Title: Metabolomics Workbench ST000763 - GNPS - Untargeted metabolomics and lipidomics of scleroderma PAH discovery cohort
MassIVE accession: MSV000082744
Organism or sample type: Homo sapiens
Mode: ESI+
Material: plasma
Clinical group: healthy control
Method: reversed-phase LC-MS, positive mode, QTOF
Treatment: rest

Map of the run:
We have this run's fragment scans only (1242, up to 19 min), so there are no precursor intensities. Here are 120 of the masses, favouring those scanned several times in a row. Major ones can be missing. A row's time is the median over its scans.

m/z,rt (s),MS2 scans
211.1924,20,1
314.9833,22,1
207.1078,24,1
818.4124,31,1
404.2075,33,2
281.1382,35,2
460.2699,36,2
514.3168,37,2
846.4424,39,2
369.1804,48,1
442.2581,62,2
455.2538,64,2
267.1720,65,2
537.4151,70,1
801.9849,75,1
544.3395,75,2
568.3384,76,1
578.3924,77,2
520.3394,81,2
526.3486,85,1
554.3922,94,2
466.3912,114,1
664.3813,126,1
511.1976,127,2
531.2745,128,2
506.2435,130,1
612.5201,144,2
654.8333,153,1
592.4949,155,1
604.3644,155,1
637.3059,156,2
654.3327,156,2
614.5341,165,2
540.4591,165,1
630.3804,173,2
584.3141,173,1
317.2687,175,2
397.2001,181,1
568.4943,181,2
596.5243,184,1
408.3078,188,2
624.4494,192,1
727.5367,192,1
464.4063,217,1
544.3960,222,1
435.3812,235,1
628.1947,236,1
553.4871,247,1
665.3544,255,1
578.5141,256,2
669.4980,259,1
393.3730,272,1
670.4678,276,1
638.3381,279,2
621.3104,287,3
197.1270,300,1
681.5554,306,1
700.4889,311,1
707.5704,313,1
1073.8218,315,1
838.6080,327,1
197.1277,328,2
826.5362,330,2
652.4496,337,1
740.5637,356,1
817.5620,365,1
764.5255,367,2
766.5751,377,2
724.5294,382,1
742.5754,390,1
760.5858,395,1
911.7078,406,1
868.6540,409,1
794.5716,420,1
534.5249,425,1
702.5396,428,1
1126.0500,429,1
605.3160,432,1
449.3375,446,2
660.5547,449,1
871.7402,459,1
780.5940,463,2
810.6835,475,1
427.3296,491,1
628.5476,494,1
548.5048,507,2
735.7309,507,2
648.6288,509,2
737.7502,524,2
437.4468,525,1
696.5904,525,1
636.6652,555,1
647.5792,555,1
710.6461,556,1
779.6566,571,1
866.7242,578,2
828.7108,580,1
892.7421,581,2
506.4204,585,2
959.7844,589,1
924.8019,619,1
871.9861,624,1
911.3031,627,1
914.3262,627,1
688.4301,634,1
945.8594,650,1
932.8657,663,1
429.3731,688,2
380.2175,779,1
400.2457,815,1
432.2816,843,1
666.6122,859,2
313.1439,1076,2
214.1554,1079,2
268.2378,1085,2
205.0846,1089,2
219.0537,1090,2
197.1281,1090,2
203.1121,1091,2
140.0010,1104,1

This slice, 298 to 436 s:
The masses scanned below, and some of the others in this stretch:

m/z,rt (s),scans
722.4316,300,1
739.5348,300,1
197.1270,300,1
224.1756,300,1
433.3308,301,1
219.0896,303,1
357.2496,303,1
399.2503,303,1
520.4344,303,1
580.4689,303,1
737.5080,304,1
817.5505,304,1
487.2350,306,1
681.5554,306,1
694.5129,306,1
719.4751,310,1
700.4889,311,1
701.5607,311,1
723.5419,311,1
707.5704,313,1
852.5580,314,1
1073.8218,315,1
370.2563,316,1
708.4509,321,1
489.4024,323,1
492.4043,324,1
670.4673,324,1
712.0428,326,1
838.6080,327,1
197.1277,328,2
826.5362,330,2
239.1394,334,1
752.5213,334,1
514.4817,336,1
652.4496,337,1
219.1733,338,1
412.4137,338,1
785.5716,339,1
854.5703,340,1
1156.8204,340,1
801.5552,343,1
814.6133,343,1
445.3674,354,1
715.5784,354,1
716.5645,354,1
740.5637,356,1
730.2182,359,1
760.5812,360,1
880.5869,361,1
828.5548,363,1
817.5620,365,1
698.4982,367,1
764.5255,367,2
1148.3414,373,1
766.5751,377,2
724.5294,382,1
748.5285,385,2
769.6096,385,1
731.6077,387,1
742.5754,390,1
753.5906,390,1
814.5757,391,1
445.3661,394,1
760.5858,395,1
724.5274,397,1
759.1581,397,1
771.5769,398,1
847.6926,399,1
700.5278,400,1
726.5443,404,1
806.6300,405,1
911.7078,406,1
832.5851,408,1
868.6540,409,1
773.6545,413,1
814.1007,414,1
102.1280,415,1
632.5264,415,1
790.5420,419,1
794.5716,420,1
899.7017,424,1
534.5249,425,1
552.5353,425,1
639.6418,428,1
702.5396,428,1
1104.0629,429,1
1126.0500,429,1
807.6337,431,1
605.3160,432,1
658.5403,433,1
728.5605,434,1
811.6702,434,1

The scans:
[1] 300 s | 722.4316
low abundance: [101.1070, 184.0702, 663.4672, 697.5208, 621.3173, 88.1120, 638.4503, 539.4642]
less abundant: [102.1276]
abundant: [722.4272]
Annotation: By mass alone: 102.1276 C6H16N+, 101.1070 C5H13N2+, 88.1120 C5H14N+.

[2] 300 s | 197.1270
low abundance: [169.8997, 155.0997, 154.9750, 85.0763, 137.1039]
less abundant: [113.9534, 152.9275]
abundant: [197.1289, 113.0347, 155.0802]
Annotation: Precursor loses C3H6 to 155.0802. By mass alone: 113.0347 C4H5N2O2+, 85.0763 C4H9N2+.

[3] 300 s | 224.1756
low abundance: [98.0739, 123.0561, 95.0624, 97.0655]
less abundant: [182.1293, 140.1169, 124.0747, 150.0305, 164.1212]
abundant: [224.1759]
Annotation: Ion formula probably C12H22N3O+.

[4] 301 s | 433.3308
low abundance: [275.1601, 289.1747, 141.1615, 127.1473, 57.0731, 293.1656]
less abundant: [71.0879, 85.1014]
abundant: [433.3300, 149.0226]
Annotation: Composition C27H45O4+; not identified further. This scan alone may not settle the call.

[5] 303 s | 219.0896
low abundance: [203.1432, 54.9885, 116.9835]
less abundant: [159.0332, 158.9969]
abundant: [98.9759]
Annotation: Likely metal adduct ion. Estimated probability 0.71.

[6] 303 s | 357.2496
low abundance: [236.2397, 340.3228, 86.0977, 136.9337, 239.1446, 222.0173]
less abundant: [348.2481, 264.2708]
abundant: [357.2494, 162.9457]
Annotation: No confident match or formula.

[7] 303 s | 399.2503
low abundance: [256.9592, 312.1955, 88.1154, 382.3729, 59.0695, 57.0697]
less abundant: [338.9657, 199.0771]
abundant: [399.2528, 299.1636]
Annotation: Composition C18H40O7P+; not identified further. This scan alone may not settle the call.

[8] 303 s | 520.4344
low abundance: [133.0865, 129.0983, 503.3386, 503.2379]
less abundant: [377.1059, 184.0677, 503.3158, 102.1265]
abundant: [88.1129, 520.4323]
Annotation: Ion formula probably C30H59NNaO4+. This ion alone may not settle the call. Estimated probability 0.64.
Peak assignments:
88.1129 C5H14N+
520.4323 C30H59NNaO4+ (precursor)

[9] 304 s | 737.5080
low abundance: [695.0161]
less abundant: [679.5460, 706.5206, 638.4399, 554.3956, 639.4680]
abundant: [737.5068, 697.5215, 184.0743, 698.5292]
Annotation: Ion formula probably C37H74N2O10P+.

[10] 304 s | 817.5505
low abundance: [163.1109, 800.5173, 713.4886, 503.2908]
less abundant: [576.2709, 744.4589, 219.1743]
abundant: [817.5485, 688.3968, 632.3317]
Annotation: Ion formula probably C48H73N4O7+. This scan alone may not settle the call. Estimated probability 0.65.
Peak assignments:
219.1743 C15H23O+
503.2908 C31H39N2O4+
576.2709 C32H38N3O7+
632.3317 C36H46N3O7+
688.3968 C40H54N3O7+
744.4589 C44H62N3O7+
817.5485 C48H73N4O7+ (precursor)

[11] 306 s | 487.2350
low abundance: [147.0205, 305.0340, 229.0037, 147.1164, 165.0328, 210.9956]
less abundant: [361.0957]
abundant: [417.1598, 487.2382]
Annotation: Likely formula C24H40O6P2 ([M+H]+, ion C24H41O6P2+). Estimated probability 0.78.
Ranked candidates for C24H40O6P2 [M+H]+:
0.20 CC(C)(C)COP1OCC2(CO1)COP(Oc1ccc(C(C)(C)C)cc1C(C)(C)C)OC2 (in silico)
0.80 something else
Peak assignments:
147.0205 C5H8O3P+
229.0037 C5H11O6P2+
305.0340 C11H15O6P2+
361.0957 C15H23O6P2+
417.1598 C19H31O6P2+
487.2382 C24H41O6P2+ (precursor)

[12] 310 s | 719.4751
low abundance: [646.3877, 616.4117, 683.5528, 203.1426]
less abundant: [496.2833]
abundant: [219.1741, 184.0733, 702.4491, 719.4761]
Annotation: Precursor loses NH3 to 702.4491. Formula candidates: C42H63N4O6+, score 0.38; C40H68N2O7P+, score 0.10.

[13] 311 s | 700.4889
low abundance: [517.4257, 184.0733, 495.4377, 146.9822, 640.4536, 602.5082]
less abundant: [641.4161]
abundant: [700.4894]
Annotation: Tentatively the lipid PC 28:0 (C36H72NO8P, [M+Na]+). Estimated probability 0.65.
Peak assignments:
146.9822 C2H5NaO4P+
495.4377 C29H60NaO4+
641.4161 C33H63NaO8P+
700.4894 C36H72NNaO8P+ (precursor)

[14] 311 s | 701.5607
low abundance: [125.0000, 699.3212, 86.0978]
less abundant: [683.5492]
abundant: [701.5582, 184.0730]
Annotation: [M+H]+ of SM 34:2;O2, C39H77N2O6P (rule-based lipid annotation).
Peak assignments:
125.0000 C2H6O4P+
184.0730 C5H15NO4P+
683.5492 C39H76N2O5P+
701.5582 C39H78N2O6P+ (precursor)

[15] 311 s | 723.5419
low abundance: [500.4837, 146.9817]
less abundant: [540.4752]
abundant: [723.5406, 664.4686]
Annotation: Appears at about the same time as scan 14, and the two masses fit one molecule, C39H77N2O6P, as [M+H]+ there and [M+Na]+ here. Tentatively the lipid SM 34:2;O2 (C39H77N2O6P, [M+Na]+). Estimated probability 0.55.
Peak assignments:
540.4752 C34H63NNaO2+
664.4686 C36H68NNaO6P+
723.5406 C39H77N2NaO6P+ (precursor)

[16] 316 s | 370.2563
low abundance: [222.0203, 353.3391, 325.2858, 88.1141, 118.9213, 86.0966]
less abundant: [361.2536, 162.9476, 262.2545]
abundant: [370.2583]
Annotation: By mass alone: 86.0966 C5H12N+.

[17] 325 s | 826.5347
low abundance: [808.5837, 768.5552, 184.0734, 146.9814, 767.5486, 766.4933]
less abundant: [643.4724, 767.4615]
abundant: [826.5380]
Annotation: Likely formula C46H78NO8P ([M+Na]+, ion C46H78NNaO8P+). Estimated probability 0.99. Likely class: Glycerophospholipids.
Peak assignments:
767.4615 C43H69NaO8P+
826.5380 C46H78NNaO8P+ (precursor)

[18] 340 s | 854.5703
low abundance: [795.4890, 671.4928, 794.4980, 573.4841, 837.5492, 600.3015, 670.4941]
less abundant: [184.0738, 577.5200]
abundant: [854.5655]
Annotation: Lipid: PC 42:10 (C50H80NO8P, [M+H]+).
Peak assignments:
184.0738 C5H15NO4P+
577.5200 C37H69O4+
837.5492 C50H78O8P+
854.5655 C50H81NO8P+ (precursor)

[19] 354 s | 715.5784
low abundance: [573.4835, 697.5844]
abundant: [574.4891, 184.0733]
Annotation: Tentatively the lipid SM 35:2;O2 (C40H79N2O6P, [M+H]+). Estimated probability 0.62.
Peak assignments:
184.0733 C5H15NO4P+

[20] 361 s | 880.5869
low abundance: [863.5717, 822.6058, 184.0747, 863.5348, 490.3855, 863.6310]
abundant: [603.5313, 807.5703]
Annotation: Composition C45H87NO13P+; not identified further. This scan alone may not settle the call.

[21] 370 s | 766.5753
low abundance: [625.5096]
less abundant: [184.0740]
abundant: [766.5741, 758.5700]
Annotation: [M+H]+ of PC O-36:5, C44H80NO7P (rule-based lipid annotation). Only the total of carbons and double bonds is known.
Peak assignments:
184.0740 C5H15NO4P+
766.5741 C44H81NO7P+ (precursor)

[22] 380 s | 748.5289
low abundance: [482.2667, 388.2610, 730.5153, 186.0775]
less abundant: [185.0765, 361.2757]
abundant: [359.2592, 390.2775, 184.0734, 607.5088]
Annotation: Composition C43H75NO7P+; not identified further. Estimated probability 1.00.
Peak assignments:
184.0734 C5H15NO4P+
359.2592 C23H35O3+
361.2757 C23H37O3+
388.2610 C20H39NO4P+
390.2775 C20H41NO4P+
482.2667 C25H41NO6P+
607.5088 C41H67O3+
730.5153 C43H73NO6P+

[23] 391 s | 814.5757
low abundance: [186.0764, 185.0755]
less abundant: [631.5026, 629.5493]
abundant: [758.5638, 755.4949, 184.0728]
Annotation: Tentatively the lipid PC O-38:6 (C46H82NO7P, [M+Na]+). This ion alone may not settle the call. Estimated probability 0.62.

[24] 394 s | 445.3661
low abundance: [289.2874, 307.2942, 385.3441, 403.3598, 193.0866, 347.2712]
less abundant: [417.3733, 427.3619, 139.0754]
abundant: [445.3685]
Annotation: Composition C29H49O3+; not identified further. This scan alone may not settle the call.

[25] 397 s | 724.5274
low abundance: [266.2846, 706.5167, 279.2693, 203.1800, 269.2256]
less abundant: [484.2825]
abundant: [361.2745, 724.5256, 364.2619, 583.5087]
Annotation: Tentatively the lipid PE O-36:5 (C41H74NO7P, [M+H]+). Estimated probability 0.59.
Peak assignments:
203.1800 C15H23+
266.2846 C18H36N+
269.2256 C20H29+
279.2693 C19H35O+
361.2745 C23H37O3+
364.2619 C18H39NO4P+
484.2825 C25H43NO6P+
583.5087 C39H67O3+
706.5167 C41H73NO6P+
724.5256 C41H75NO7P+ (precursor)

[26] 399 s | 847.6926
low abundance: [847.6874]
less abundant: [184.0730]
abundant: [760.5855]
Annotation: Likely the lipid PC 39:1 (C47H92NO8P, [M+NH4]+). This scan alone may not settle the call. Estimated probability 0.79.
Peak assignments:
184.0730 C5H15NO4P+
760.5855 C42H83NO8P+
847.6874 C47H96N2O8P+ (precursor)

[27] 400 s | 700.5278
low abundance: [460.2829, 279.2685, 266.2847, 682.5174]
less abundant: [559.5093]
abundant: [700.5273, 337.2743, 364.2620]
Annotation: Tentatively the lipid PE O-34:3 (C39H74NO7P, [M+H]+). Estimated probability 0.58.
Peak assignments:
266.2847 C18H36N+
279.2685 C19H35O+
337.2743 C21H37O3+
364.2620 C18H39NO4P+
460.2829 C23H43NO6P+
559.5093 C37H67O3+
700.5273 C39H75NO7P+ (precursor)

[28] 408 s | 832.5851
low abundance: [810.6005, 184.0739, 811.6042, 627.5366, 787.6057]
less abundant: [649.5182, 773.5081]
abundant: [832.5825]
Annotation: Likely formula C46H84NO8P ([M+Na]+, ion C46H84NNaO8P+). Estimated probability 0.73. Likely class: Glycerophospholipids. This scan alone may not settle the call.
Peak assignments:
773.5081 C43H75NaO8P+
832.5825 C46H84NNaO8P+ (precursor)

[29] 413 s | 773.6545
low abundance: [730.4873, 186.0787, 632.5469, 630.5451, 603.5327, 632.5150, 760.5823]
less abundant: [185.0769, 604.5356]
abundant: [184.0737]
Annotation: [M+H]+ of SM 39:1;O2, C44H89N2O6P (rule-based lipid annotation).
Peak assignments:
184.0737 C5H15NO4P+

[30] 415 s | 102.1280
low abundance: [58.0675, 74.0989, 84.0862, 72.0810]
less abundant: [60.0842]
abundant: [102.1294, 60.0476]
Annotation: Ion formula probably C6H16N+.

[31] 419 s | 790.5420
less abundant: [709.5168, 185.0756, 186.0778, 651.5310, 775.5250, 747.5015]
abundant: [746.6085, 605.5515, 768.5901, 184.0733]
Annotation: Ion formula probably C45H77NO8P+.

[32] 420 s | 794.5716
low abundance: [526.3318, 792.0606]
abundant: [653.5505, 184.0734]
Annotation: Ion formula probably C45H81NO8P+.

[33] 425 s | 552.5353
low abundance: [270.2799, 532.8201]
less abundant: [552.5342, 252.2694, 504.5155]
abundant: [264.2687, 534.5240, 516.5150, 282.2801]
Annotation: Cer 18:1;O2/17:0, C35H69NO3, [M+H]+; ceramide by its class-specific fragments.
Peak assignments:
252.2694 C17H34N+
264.2687 C18H34N+
270.2799 C17H36NO+
282.2801 C18H36NO+
504.5155 C34H66NO+
516.5150 C35H66NO+
534.5240 C35H68NO2+
552.5342 C35H70NO3+ (precursor)

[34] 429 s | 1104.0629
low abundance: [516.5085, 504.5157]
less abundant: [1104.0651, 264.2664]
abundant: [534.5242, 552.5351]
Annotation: Comes out with scan 33, and the two masses fit one molecule, C35H69NO3, as [M+H]+ there and [2M+H]+ here. So this ion is probably C70H139N2O6+.

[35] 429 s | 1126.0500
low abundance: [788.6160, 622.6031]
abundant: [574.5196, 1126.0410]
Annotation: Ion formula probably C70H138N2NaO6+. This ion alone may not settle the call. Much of the strong signal is not assigned to this ion.

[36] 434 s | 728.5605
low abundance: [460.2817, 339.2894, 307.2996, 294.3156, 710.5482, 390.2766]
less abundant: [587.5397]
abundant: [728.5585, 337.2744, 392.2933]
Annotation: Tentatively the lipid PE O-36:3 (C41H78NO7P, [M+H]+). Estimated probability 0.52.
Peak assignments:
294.3156 C20H40N+
307.2996 C21H39O+
337.2744 C21H37O3+
339.2894 C21H39O3+
392.2933 C20H43NO4P+
460.2817 C23H43NO6P+
587.5397 C39H71O3+
710.5482 C41H77NO6P+
728.5585 C41H79NO7P+ (precursor)

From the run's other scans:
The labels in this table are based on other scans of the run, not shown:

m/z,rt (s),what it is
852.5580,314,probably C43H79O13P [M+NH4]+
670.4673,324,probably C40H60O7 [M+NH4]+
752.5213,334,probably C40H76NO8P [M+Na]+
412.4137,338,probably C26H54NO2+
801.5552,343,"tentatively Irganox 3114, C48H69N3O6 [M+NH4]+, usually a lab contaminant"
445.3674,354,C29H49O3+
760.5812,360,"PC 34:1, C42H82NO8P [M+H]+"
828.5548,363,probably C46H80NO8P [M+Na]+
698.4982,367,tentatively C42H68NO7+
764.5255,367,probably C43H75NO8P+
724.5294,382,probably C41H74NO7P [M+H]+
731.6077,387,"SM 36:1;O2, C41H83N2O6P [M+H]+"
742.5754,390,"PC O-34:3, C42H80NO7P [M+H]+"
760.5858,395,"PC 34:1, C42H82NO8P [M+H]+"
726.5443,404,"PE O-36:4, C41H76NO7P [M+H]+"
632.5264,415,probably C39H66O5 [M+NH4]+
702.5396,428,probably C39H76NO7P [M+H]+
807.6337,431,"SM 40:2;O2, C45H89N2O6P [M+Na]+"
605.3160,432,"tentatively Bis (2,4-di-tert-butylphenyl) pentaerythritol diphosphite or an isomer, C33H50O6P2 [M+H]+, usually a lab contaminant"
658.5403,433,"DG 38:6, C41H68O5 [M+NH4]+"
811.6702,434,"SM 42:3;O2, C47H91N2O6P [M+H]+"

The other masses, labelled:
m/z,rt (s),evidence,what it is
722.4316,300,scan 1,not assigned
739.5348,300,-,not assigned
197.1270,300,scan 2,not assigned
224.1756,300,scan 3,tentatively C12H22N3O+
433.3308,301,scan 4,probably C27H45O4+
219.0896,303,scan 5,probably a metal adduct ion
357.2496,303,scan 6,not assigned
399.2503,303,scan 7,probably C18H40O7P+
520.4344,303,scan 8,tentatively C30H59NNaO4+
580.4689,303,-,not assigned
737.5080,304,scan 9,tentatively C37H74N2O10P+
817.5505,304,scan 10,tentatively C48H73N4O7+
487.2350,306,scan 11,probably C24H40O6P2 [M+H]+
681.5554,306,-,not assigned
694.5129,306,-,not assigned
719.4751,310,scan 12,not assigned
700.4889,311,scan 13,"tentatively PC 28:0, C36H72NO8P [M+Na]+"
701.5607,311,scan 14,"SM 34:2;O2, C39H77N2O6P [M+H]+"
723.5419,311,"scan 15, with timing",probably [M+Na]+ of the molecule that gives 701.5607 (SM 34:2;O2)
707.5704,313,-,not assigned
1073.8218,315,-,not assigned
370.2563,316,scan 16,not assigned
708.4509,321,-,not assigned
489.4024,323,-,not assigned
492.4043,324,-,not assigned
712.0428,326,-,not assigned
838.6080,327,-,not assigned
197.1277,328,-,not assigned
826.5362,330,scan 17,probably C46H78NO8P [M+Na]+
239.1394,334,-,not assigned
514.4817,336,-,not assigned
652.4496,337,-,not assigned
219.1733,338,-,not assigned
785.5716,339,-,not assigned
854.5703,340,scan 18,"PC 42:10, C50H80NO8P [M+H]+"
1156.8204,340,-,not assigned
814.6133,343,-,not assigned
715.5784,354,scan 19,"tentatively SM 35:2;O2, C40H79N2O6P [M+H]+"
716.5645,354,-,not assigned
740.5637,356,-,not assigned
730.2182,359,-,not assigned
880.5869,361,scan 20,probably C45H87NO13P+
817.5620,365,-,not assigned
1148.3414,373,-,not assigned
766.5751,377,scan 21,"PC O-36:5, C44H80NO7P [M+H]+"
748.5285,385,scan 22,C43H75NO7P+
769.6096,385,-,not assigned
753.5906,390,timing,probably [M+Na]+ of the molecule that gives 731.6077 (SM 36:1;O2)
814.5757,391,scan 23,"tentatively PC O-38:6, C46H82NO7P [M+Na]+"
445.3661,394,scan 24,probably C29H49O3+
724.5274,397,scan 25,"tentatively PE O-36:5, C41H74NO7P [M+H]+"
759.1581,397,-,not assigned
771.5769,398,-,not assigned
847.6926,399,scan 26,"likely PC 39:1, C47H92NO8P [M+NH4]+"
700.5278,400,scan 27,"tentatively PE O-34:3, C39H74NO7P [M+H]+"
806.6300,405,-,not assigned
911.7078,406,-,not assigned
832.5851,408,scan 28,probably C46H84NO8P [M+Na]+
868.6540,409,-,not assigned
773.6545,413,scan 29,"SM 39:1;O2, C44H89N2O6P [M+H]+"
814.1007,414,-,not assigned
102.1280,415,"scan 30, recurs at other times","tentatively C6H16N+ (perhaps background, or a peak's tail)"
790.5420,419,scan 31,tentatively C45H77NO8P+
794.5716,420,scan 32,tentatively C45H81NO8P+
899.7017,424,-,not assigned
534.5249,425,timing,probably [M+H-H2O]+ of the molecule that gives 552.5353 (Cer 18:1;O2/17:0)
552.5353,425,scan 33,"Cer 18:1;O2/17:0, C35H69NO3 [M+H]+"
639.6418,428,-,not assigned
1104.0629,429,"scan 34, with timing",probably [2M+H]+ of the molecule that gives 552.5353 (Cer 18:1;O2/17:0)
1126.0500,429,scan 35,tentatively C70H138N2NaO6+ (the spectrum may be mixed)
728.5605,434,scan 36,"tentatively PE O-36:3, C41H78NO7P [M+H]+"

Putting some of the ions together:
- At 311 s, 2 masses probably come from one molecule, SM 34:2;O2 (C39H77N2O6P): 701.5607 [M+H]+ and 723.5419 [M+Na]+.
- At 387 s, 2 masses probably come from one molecule, SM 36:1;O2 (C41H83N2O6P): 731.6077 [M+H]+ and 753.5906 [M+Na]+.
- At 425 s, 3 masses probably come from one molecule, Cer 18:1;O2/17:0 (C35H69NO3): 552.5353 [M+H]+, 534.5249 [M+H-H2O]+ and 1104.0629 [2M+H]+.